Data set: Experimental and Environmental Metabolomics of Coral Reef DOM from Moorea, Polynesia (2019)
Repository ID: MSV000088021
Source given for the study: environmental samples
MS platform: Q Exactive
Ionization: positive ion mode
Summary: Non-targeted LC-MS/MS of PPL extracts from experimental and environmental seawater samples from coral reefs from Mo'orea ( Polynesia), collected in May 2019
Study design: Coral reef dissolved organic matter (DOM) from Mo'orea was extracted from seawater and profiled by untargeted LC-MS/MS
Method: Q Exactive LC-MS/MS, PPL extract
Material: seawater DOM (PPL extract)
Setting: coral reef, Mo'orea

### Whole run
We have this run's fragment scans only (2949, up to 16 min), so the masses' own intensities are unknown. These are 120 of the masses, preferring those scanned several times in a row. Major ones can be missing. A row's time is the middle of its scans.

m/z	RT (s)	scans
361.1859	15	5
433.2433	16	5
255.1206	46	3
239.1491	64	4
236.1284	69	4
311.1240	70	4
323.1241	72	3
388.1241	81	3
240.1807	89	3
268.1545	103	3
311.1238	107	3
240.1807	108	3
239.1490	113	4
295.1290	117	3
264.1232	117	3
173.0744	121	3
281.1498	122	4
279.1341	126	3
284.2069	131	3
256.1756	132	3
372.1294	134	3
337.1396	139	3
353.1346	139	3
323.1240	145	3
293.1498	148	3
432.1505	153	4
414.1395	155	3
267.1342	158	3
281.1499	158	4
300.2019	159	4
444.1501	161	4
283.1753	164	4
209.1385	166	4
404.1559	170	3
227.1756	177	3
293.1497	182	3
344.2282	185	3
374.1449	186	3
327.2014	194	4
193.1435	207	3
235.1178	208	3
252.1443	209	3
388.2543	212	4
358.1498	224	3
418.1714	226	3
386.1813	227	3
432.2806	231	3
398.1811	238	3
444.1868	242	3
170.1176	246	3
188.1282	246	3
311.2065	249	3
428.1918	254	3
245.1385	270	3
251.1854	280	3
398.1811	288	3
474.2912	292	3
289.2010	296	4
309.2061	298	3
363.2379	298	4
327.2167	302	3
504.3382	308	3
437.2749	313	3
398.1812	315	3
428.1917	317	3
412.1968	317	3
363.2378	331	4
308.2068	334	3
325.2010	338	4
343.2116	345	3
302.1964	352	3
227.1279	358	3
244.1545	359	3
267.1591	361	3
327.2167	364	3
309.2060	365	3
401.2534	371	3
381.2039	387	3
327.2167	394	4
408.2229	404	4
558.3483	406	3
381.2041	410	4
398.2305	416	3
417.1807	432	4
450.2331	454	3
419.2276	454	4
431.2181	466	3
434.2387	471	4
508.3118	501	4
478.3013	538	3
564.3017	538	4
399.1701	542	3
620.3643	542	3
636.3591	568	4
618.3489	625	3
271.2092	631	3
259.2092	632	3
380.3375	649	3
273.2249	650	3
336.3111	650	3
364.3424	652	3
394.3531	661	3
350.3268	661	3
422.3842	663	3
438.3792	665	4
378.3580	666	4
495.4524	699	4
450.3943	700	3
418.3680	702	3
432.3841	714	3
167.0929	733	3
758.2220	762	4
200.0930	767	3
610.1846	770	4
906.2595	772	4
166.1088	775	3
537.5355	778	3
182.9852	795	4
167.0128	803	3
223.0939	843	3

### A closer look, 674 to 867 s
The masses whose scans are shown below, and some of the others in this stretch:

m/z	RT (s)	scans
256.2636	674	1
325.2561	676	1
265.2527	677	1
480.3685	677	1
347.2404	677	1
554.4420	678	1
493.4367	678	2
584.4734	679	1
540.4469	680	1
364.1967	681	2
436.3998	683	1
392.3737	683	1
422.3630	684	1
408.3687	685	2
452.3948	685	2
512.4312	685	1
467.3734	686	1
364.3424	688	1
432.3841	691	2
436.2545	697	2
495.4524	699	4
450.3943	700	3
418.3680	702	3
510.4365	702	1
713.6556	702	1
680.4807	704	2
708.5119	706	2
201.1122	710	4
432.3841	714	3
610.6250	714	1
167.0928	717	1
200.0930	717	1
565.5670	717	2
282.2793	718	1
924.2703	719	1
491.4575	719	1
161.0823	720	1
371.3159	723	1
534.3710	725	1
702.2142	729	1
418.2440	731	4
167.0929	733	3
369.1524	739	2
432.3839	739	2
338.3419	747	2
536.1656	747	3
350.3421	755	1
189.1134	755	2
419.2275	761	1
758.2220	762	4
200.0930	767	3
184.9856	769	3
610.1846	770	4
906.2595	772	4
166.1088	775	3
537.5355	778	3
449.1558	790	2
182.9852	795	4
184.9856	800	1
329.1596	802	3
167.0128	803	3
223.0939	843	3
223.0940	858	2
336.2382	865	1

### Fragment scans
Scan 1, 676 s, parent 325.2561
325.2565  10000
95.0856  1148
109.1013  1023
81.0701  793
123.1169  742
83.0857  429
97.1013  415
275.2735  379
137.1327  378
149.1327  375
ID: Best ion formula, uncertain: C20H37OS+. (p = 0.53).
Assigned peaks:
81.0701: C6H9+
83.0857: C6H11+
95.0856: C7H11+
97.1013: C7H13+
109.1013: C8H13+
123.1169: C9H15+
137.1327: C10H17+ (C10H20OS lost)
149.1327: C11H17+ (C9H20OS lost)
275.2735: C20H35+ (H2OS lost)
325.2565: C20H37OS+ precursor

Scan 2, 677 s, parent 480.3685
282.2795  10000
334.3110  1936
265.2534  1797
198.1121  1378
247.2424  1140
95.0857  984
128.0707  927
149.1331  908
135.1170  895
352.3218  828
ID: Best ion formula, uncertain: C28H50NO5+. (p = 0.77).
Assigned peaks:
95.0857: C7H11+
128.0707: C6H10NO2+
135.1170: C10H15+
149.1331: C11H17+
198.1121: C10H16NO3+
247.2424: C18H31+
265.2534: C18H33O+
282.2795: C18H36NO+ (C10H14O4 lost)
334.3110: C22H40NO+ (C6H10O4 lost)
352.3218: C22H42NO2+ (C6H8O3 lost)

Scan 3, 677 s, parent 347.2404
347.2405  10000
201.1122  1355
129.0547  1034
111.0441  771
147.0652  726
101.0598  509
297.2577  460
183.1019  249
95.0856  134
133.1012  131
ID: Reads as magnesium adduct ion (MgC18H36O3Na+). (p = 0.65)

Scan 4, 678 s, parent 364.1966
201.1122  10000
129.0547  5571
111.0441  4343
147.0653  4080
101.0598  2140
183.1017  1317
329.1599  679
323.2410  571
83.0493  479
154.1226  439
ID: Tentatively 6-[4-(5-carboxypentanoyloxy)butoxy]-6-oxohexanoic acid, O=C(O)CCCCC(=O)OCCCCOC(=O)CCCCC(=O)O or a related isomer (C16H26O8, [M+NH4]+). (p = 0.51). Likely class: Carboxylic acids and derivatives.
Candidates for C16H26O8 [M+NH4]+, with the chance of each:
6-[4-(5-carboxypentanoyloxy)butoxy]-6-oxohexanoic acid, O=C(O)CCCCC(=O)OCCCCOC(=O)CCCCC(=O)O: 37%
6-[3-(5-carboxypentanoyloxy)butoxy]-6-oxohexanoic acid, CC(CCOC(=O)CCCCC(=O)O)OC(=O)CCCCC(=O)O: 15%
none of these: 48%
Assigned peaks:
83.0493: C5H7O+
101.0598: C5H9O2+
111.0441: C6H7O2+
147.0653: C6H11O4+
154.1226: C9H16NO+
183.1017: C10H15O3+ (C6H15NO5 lost)
201.1122: C10H17O4+ (C6H13NO4 lost)
329.1599: C16H25O7+ (H2O + NH3 lost)

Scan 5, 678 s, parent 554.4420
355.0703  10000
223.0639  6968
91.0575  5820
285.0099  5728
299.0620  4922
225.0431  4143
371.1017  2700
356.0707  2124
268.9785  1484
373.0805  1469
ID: Likely siloxane background ion. (p = 0.95)

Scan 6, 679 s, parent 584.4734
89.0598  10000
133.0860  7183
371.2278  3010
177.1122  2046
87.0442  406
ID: Tentatively CCCCCCCCCCCCCCOCCOCCOCCOCCOCCOCCOCCOCCO or a related isomer (C30H62O9, [M+NH4]+). (p = 0.60). Likely class: Organooxygen compounds.
Assigned peaks:
87.0442: C4H7O2+
89.0598: C4H9O2+
133.0860: C6H13O3+
177.1122: C8H17O4+
371.2278: C16H35O9+

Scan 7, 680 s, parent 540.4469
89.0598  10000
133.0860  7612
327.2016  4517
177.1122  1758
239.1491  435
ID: Tentatively CCCCCCCCCCCCCCOCCOCCOCCOCCOCCOCCOCCO or a related isomer (C28H58O8, [M+NH4]+). (p = 0.61). Likely class: Organooxygen compounds.
Assigned peaks:
239.1491: C10H23O6+
327.2016: C14H31O8+

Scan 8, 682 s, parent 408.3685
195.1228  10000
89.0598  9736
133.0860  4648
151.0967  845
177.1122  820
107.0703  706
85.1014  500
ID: Tentatively 2-[2-[2-(2-tetradecoxyethoxy)ethoxy]ethoxy]ethanol, CCCCCCCCCCCCCCOCCOCCOCCOCCO or a related isomer (C22H46O5, [M+NH4]+). (p = 0.64). Likely class: Organooxygen compounds.
Assigned peaks:
85.1014: C6H13+
107.0703: C4H11O3+
151.0967: C6H15O4+
195.1228: C8H19O5+

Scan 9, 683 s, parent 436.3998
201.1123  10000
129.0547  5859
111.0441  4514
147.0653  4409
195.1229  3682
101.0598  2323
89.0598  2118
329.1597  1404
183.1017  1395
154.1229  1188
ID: Best ion formula, uncertain: C24H54NO5+. (p = 0.89).
Assigned peaks:
101.0598: C5H9O2+
111.0441: C6H7O2+
147.0653: C6H11O4+
154.1229: C9H16NO+
195.1229: C8H19O5+

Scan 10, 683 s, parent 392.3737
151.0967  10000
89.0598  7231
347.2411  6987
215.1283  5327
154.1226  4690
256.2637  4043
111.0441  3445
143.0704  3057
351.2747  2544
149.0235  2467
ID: Best ion formula, uncertain: C22H50NO4+.

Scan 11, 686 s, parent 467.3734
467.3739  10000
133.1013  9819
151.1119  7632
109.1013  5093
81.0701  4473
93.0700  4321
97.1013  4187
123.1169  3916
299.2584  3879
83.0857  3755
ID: Composition C28H51O5+; not identified further. (p = 0.91).
Assigned peaks:
81.0701: C6H9+
83.0857: C6H11+
93.0700: C7H9+
97.1013: C7H13+
109.1013: C8H13+
123.1169: C9H15+
133.1013: C10H13+
151.1119: C10H15O+
299.2584: C18H35O3+ (C10H16O2 lost)
467.3739: C28H51O5+ precursor

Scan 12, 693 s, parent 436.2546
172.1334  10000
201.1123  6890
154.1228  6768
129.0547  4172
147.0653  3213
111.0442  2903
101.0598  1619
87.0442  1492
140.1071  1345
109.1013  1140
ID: Best ion formula, uncertain: C20H38NO9+. This ion alone may not settle the call. (p = 0.85).
Assigned peaks:
87.0442: C4H7O2+
101.0598: C5H9O2+
109.1013: C8H13+
111.0442: C6H7O2+
140.1071: C8H14NO+
147.0653: C6H11O4+
154.1228: C9H16NO+
172.1334: C9H18NO2+
201.1123: C10H17O4+

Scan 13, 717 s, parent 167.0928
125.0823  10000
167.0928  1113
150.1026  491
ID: C7H11N4O+; most likely C7H10N4O as [M+H]+. No structure assigned. (p = 0.95). Likely class: Organonitrogen compounds.
Candidates for C7H10N4O [M+H]+, with the chance of each:
CC(=O)Nc1nc(C)nc(C)n1 (in silico): 6%
CC(=O)Nc1nnc(C)c(C)n1 (in silico): 5%
N-[6-(methylamino)pyrimidin-4-yl]acetamide, CNc1cc(NC(C)=O)ncn1: 4%
none of these: 85%
Assigned peaks:
125.0823: C5H9N4+ (C2H2O lost)
167.0928: C7H11N4O+ precursor

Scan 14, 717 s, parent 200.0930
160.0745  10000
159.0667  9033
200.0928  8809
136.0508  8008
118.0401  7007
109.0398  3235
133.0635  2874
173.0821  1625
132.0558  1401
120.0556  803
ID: Composition C10H10N5+; not identified further. (p = 0.93).
Assigned peaks:
118.0401: C6H4N3+ (C4H6N2 lost)
120.0556: C6H6N3+ (C4H4N2 lost)
132.0558: C7H6N3+ (C3H4N2 lost)
133.0635: C7H7N3+•
159.0667: C8H7N4+ (C2H3N lost)
160.0745: C8H8N4+•
173.0821: C9H9N4+ (HCN lost)
200.0928: C10H10N5+ precursor

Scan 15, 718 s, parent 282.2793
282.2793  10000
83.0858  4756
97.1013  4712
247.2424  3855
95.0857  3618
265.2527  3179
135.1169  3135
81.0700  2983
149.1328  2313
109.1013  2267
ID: Composition C18H36NO+; not identified further. (p = 1.00). Likely class: Fatty Acyls. Possibly formed in the source.
Assigned peaks:
81.0700: C6H9+
83.0858: C6H11+ (C12H25NO lost)
95.0857: C7H11+ (C11H25NO lost)
97.1013: C7H13+ (C11H23NO lost)
109.1013: C8H13+ (C10H23NO lost)
135.1169: C10H15+
149.1328: C11H17+
247.2424: C18H31+ (H2O + NH3 lost)
265.2527: C18H33O+ (NH3 lost)
282.2793: C18H36NO+ precursor

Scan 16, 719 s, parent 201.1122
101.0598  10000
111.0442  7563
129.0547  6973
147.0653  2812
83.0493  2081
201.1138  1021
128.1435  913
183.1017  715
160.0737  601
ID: Composition C10H17O4+; not identified further. Possibly formed in the source. (p = 1.00).
Assigned peaks:
83.0493: C5H7O+ (C5H10O3 lost)
101.0598: C5H9O2+ (C5H8O2 lost)
111.0442: C6H7O2+ (C4H10O2 lost)
147.0653: C6H11O4+ (C4H6 lost)
183.1017: C10H15O3+ (H2O lost)
201.1138: C10H17O4+ precursor

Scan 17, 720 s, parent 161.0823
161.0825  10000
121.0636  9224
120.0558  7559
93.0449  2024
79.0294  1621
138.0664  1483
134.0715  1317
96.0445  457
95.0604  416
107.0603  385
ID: Composition C8H9N4+; not identified further. (p = 1.00).
Assigned peaks:
79.0294: C4H3N2+ (C4H6N2 lost)
93.0449: C5H5N2+ (C3H4N2 lost)
95.0604: C5H7N2+ (C3H2N2 lost)
107.0603: C6H7N2+ (C2H2N2 lost)
120.0558: C6H6N3+ (C2H3N lost)
121.0636: C6H7N3+•
134.0715: C7H8N3+ (HCN lost)
161.0825: C8H9N4+ precursor

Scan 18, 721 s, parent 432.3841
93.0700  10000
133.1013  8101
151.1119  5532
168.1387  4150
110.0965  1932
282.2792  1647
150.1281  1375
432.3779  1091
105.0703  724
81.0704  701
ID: C28H50NO2+; most likely C28H49NO2 as [M+H]+. No structure assigned. (p = 0.71).
Assigned peaks:
81.0704: C6H9+
93.0700: C7H9+
105.0703: C8H9+
110.0965: C7H12N+
133.1013: C10H13+
150.1281: C10H16N+
151.1119: C10H15O+
168.1387: C10H18NO+
282.2792: C18H36NO+ (C10H14O lost)

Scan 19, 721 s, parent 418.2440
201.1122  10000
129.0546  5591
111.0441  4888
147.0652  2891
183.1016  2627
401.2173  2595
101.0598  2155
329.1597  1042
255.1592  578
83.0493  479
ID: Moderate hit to (AA-BD)2 cylic, O=C1CCCCC(=O)OCCCCOC(=O)CCCCC(=O)OCCCCO1; C20H32O8 as [M+NH4]+. The formula is firmer than the structure.
Assigned peaks:
83.0493: C5H7O+
101.0598: C5H9O2+
111.0441: C6H7O2+
147.0652: C6H11O4+
183.1016: C10H15O3+
201.1122: C10H17O4+
255.1592: C14H23O4+ (C6H13NO4 lost)
401.2173: C20H33O8+ (NH3 lost)

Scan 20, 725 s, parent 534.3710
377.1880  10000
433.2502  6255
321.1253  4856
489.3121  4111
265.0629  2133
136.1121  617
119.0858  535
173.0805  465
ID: Ion C31H53NO4P+; neutral C31H52NO4P, RDBE 7; structure open.
Assigned peaks:
119.0858: C9H11+
136.1121: C9H14N+
265.0629: C13H14O4P+
321.1253: C17H22O4P+
377.1880: C21H30O4P+ (C10H23N lost)
433.2502: C25H38O4P+ (C6H15N lost)
489.3121: C29H46O4P+ (C2H7N lost)

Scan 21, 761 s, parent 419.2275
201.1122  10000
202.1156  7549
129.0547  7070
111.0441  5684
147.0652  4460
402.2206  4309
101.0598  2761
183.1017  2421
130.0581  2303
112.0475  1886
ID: Tentatively (AA-BD)2 linear, O=C(O)CCCCC(=O)OCCCCOC(=O)CCCCC(=O)OCCCCO (C20H34O9, [M+H]+). (p = 0.58).
Candidates for C20H34O9 [M+H]+, with the chance of each:
(AA-BD)2 linear, O=C(O)CCCCC(=O)OCCCCOC(=O)CCCCC(=O)OCCCCO: 58%
none of these: 42%
Assigned peaks:
101.0598: C5H9O2+
111.0441: C6H7O2+
147.0652: C6H11O4+
183.1017: C10H15O3+
201.1122: C10H17O4+

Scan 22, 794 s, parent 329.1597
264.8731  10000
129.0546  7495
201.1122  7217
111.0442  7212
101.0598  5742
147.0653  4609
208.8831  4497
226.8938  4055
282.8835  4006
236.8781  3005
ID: Best ion formula, uncertain: C16H25O7+. Possibly formed in the source. (p = 0.76).
Assigned peaks:
101.0598: C5H9O2+
111.0442: C6H7O2+
147.0653: C6H11O4+ (C10H14O3 lost)
201.1122: C10H17O4+ (C6H8O3 lost)

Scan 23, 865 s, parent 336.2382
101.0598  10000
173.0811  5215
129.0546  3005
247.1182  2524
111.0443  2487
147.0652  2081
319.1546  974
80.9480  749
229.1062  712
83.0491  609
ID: Best ion formula, uncertain: C16H34NO6+. (p = 0.70).
Assigned peaks:
83.0491: C5H7O+
101.0598: C5H9O2+
111.0443: C6H7O2+
147.0652: C6H11O4+ (C10H23NO2 lost)
173.0811: C8H13O4+

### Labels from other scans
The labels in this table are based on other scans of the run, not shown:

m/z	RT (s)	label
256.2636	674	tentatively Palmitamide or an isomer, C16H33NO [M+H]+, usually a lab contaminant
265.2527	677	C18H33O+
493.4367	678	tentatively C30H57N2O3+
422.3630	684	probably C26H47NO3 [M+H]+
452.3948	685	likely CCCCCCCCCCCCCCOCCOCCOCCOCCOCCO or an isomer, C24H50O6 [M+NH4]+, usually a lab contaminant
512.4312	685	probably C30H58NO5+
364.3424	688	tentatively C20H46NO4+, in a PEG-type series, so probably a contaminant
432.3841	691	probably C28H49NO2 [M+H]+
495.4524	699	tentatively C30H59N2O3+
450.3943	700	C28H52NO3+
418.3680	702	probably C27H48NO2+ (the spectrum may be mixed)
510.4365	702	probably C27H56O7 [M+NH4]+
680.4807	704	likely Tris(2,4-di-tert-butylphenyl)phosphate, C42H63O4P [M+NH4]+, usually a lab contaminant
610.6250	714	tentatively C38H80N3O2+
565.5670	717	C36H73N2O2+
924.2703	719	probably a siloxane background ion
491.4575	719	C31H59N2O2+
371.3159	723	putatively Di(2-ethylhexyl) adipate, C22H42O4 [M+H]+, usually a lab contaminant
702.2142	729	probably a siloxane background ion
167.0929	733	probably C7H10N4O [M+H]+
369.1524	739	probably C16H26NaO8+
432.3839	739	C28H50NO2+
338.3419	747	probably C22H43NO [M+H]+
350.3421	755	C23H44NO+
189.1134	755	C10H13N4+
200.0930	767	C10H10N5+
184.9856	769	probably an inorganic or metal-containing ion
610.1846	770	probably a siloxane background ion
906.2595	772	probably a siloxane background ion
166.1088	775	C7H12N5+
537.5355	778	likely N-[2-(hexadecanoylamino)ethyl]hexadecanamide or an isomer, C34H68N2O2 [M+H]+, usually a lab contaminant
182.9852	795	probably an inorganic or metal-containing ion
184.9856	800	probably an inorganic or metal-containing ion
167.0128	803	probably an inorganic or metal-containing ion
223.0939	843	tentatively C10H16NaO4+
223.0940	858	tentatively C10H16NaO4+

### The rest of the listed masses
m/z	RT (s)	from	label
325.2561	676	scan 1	tentatively C20H37OS+
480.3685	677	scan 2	tentatively C28H50NO5+
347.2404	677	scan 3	probably a magnesium adduct ion
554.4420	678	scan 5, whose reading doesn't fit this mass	unlabelled
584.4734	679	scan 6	tentatively CCCCCCCCCCCCCCOCCOCCOCCOCCOCCOCCOCCOCCO or an isomer, C30H62O9 [M+NH4]+, usually a lab contaminant
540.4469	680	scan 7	tentatively CCCCCCCCCCCCCCOCCOCCOCCOCCOCCOCCOCCO or an isomer, C28H58O8 [M+NH4]+, usually a lab contaminant
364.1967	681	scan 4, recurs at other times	tentatively 6-[4-(5-carboxypentanoyloxy)butoxy]-6-oxohexanoic acid or an isomer, C16H26O8 [M+NH4]+, usually a lab contaminant (perhaps background, or a peak's tail)
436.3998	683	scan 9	tentatively C24H54NO5+
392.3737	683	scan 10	tentatively C22H50NO4+
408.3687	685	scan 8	tentatively 2-[2-[2-(2-tetradecoxyethoxy)ethoxy]ethoxy]ethanol or an isomer, C22H46O5 [M+NH4]+, usually a lab contaminant
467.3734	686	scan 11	C28H51O5+
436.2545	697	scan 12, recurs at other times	tentatively C20H38NO9+ (perhaps background, or a peak's tail)
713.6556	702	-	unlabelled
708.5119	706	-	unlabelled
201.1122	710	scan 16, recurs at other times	C10H17O4+ (perhaps background, or a peak's tail)
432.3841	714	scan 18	probably C28H49NO2 [M+H]+
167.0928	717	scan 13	probably C7H10N4O [M+H]+
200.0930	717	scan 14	C10H10N5+
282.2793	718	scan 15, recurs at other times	C18H36NO+ (perhaps background, or a peak's tail)
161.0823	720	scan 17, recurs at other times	C8H9N4+ (perhaps background, or a peak's tail)
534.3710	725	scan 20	C31H53NO4P+
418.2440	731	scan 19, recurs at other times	tentatively (AA-BD)2 cylic or an isomer, C20H32O8 [M+NH4]+, usually a lab contaminant (perhaps background, or a peak's tail)
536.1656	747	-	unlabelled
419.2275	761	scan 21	tentatively (AA-BD)2 linear, C20H34O9 [M+H]+, usually a lab contaminant
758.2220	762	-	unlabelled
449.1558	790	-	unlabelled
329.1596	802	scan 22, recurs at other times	tentatively C16H25O7+ (perhaps background, or a peak's tail)
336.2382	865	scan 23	tentatively C16H34NO6+